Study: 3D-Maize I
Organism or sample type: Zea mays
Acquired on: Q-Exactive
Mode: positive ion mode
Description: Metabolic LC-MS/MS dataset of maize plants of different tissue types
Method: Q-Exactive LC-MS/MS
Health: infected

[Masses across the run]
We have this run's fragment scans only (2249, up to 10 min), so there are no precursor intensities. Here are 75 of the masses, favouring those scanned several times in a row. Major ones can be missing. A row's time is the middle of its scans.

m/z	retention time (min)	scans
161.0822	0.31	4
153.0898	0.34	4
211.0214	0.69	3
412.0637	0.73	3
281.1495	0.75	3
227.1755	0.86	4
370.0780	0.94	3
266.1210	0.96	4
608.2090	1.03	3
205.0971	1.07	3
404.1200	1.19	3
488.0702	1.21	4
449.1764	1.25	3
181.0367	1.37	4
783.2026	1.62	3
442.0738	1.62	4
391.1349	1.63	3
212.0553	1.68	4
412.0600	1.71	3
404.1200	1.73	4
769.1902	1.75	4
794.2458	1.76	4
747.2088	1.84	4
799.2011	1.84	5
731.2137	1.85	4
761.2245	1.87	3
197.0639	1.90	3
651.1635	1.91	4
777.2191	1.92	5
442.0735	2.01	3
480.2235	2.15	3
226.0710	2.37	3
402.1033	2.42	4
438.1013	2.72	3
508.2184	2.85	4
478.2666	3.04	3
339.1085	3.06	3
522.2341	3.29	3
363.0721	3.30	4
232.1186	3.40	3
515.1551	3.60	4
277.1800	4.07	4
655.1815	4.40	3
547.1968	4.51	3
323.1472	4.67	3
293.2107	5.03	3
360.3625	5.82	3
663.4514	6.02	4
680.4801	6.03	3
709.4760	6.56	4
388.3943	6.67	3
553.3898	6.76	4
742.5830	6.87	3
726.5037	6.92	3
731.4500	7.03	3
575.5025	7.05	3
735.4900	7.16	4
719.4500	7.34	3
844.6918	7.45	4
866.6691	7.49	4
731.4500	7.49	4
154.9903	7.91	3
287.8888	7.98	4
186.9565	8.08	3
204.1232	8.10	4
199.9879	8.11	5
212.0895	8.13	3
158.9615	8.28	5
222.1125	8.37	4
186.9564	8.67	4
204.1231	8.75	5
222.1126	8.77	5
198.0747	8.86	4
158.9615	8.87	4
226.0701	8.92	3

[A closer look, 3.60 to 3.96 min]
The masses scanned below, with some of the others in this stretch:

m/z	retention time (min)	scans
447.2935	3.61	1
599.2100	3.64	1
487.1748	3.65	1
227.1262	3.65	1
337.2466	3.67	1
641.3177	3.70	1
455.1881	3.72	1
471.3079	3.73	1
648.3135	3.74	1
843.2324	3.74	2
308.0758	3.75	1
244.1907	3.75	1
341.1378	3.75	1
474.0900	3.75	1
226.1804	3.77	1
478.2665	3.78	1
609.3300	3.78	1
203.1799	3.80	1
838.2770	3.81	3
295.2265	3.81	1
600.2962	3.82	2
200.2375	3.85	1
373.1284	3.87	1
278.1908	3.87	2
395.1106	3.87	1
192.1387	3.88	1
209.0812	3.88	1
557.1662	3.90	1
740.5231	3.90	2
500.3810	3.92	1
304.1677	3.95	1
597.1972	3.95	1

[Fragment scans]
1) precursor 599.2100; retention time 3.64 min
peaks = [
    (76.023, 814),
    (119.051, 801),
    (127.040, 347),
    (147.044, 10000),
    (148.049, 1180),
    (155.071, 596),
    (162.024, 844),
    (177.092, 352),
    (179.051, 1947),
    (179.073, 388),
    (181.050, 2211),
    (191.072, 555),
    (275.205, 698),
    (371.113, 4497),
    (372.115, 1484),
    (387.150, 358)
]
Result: Ion formula probably C31H35O12+. This ion alone may not settle the call. Confidence 0.62.

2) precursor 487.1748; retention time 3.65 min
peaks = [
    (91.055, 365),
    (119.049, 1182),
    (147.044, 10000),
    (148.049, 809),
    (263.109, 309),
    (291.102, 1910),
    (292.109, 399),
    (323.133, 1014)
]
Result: Ion C29H27O7+, likely [M+H]+ of C29H26O7; structure open. Confidence 0.74.

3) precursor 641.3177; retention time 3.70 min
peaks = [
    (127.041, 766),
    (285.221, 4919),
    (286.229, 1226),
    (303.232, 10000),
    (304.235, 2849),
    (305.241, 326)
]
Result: Ion formula probably C32H49O13+. Confidence 0.80.

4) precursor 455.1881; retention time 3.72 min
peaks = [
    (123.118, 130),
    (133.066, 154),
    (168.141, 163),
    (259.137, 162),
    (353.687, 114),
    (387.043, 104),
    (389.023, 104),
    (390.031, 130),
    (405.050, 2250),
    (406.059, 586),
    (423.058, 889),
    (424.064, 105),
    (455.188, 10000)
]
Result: Ion formula probably C20H32NaO10+. This ion alone may not settle the call.

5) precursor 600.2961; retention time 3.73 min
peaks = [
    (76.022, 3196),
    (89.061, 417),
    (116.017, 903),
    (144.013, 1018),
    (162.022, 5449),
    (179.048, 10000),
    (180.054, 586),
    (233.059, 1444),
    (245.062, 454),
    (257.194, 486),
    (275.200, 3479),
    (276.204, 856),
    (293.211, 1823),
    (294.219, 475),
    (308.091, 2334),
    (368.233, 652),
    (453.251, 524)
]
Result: Ion formula probably C28H46N3O9S+. Confidence 0.64.

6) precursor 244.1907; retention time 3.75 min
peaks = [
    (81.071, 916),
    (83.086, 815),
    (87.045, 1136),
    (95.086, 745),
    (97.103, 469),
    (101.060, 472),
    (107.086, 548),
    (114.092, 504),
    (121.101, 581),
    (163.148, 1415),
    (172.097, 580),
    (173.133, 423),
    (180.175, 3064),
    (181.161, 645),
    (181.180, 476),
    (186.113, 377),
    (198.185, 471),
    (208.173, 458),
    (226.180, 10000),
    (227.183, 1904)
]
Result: Ion C13H26NO3+, likely [M+H]+ of C13H25NO3; structure open. Confidence 0.96. Class: Fatty Acyls.
Structure candidates for C13H25NO3 [M+H]+, most likely first: 13-amino-13-oxotridecanoic acid, NC(=O)CCCCCCCCCCCC(=O)O (in silico): 21%; none of these: 79%

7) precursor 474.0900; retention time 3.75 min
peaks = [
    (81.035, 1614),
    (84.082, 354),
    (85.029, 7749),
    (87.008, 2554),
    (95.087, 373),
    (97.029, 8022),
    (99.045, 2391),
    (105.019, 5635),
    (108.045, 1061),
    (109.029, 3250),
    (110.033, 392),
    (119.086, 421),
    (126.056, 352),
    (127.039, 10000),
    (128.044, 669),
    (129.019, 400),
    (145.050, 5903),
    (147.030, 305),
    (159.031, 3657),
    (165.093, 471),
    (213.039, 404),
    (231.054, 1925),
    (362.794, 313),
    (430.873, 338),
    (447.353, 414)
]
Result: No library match. Formula: undetermined. By mass alone: 109.029 C6H5O2+, 105.019 C3H5O4+, 97.029 C5H5O2+, 87.008 C3H3O3+, 85.029 C4H5O2+.

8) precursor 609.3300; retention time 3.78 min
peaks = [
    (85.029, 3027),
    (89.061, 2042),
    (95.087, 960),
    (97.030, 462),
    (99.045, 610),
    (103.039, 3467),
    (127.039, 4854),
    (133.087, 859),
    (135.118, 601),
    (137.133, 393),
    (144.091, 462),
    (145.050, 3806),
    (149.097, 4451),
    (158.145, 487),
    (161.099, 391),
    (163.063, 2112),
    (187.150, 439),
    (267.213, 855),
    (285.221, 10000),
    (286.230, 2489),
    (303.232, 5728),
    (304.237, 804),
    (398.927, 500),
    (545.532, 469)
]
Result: The ion is C32H49O11+. Confidence 0.92.

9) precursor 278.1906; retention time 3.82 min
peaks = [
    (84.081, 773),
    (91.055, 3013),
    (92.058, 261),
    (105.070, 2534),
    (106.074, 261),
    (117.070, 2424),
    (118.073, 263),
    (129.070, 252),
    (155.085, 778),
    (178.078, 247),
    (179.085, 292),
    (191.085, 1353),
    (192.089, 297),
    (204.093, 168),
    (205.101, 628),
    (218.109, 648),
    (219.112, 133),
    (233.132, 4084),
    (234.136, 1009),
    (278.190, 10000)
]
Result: The ion is C20H24N+. Confidence 1.00. Class: Dibenzocycloheptenes.

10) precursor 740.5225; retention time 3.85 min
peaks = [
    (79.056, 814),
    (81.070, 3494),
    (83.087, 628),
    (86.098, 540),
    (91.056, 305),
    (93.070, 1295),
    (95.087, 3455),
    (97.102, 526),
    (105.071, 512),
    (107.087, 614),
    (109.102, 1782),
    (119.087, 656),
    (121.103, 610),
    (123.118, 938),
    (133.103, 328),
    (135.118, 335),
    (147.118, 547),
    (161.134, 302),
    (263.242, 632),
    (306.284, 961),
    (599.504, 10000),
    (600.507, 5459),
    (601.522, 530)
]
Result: Lipid: PE 36:4 (C41H74NO8P, [M+H]+).

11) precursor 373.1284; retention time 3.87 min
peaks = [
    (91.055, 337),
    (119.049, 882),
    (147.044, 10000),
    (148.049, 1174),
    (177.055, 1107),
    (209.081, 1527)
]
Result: Ion C20H21O7+, likely [M+H]+ of C20H20O7; structure open. Confidence 0.90.

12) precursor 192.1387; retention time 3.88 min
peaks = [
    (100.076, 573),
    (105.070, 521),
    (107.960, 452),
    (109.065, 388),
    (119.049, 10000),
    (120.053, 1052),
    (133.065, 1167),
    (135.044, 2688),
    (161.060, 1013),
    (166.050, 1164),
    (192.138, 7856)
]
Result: The ion is C12H18NO+. Confidence 1.00. Class: Benzene and substituted derivatives.

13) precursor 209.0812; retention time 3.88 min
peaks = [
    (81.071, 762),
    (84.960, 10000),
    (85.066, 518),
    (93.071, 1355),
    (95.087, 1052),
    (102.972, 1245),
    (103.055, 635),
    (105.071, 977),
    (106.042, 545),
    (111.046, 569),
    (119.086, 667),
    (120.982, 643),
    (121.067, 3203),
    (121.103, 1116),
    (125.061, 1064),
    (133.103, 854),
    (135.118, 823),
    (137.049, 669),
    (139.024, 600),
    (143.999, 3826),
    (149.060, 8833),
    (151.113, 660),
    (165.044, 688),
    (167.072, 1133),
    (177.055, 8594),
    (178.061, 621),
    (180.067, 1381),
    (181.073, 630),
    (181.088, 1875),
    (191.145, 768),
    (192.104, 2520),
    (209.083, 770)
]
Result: The ion is C11H13O4+.

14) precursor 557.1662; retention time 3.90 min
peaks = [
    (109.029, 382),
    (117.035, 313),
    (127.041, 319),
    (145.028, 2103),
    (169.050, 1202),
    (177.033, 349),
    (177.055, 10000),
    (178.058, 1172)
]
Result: The ion is C28H29O12+. Confidence 0.91. Class: Cinnamic acids and derivatives.

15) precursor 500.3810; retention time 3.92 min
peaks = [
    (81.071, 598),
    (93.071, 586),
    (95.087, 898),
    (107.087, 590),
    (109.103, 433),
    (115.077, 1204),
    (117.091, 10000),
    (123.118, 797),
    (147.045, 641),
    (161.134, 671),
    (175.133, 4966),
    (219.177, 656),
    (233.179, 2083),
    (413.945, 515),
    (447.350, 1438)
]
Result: The ion is C24H54NO9+. Confidence 1.00. Class: Organooxygen compounds.

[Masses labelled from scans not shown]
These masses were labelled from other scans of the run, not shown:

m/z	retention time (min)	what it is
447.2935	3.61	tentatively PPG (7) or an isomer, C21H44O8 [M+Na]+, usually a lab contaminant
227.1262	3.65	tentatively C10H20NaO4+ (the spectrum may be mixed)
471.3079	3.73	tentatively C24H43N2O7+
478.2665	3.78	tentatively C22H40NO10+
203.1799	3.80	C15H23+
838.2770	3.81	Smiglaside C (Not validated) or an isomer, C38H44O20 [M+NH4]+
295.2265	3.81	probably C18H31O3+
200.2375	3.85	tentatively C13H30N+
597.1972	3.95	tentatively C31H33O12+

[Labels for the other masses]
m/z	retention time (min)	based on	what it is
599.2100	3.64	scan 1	tentatively C31H35O12+
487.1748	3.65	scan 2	probably C29H26O7 [M+H]+
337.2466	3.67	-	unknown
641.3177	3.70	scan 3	tentatively C32H49O13+
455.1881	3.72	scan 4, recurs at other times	tentatively C20H32NaO10+ (perhaps background, or a peak's tail)
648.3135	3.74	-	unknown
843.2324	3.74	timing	probably [M+Na]+ of the molecule that gives 838.2770 (Smiglaside C (Not validated) or an isomer)
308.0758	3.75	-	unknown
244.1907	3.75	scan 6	probably C13H25NO3 [M+H]+
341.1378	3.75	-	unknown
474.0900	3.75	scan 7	unknown
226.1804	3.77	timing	probably [M+H-H2O]+ of the molecule that gives 244.1907 (C13H25NO3)
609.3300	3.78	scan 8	C32H49O11+
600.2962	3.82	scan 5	tentatively C28H46N3O9S+
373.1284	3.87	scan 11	probably C20H20O7 [M+H]+
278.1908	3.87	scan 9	C20H24N+
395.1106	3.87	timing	probably [M+Na]+ of the molecule that gives 373.1284 (C20H20O7)
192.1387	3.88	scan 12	C12H18NO+
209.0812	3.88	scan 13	probably C11H13O4+
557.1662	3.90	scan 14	C28H29O12+
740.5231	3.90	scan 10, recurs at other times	PE 36:4, C41H74NO8P [M+H]+ (perhaps background, or a peak's tail)
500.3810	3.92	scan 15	C24H54NO9+
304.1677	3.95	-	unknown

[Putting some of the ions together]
- At 3.75 min, 2 masses probably come from one molecule, C13H25NO3: 244.1907 [M+H]+ and 226.1804 [M+H-H2O]+.
- At 3.81 min, 2 masses probably come from one molecule, Smiglaside C (Not validated) or an isomer (C38H44O20): 838.2770 [M+NH4]+ and 843.2324 [M+Na]+.
- At 3.87 min, 2 masses probably come from one molecule, C20H20O7: 373.1284 [M+H]+ and 395.1106 [M+Na]+.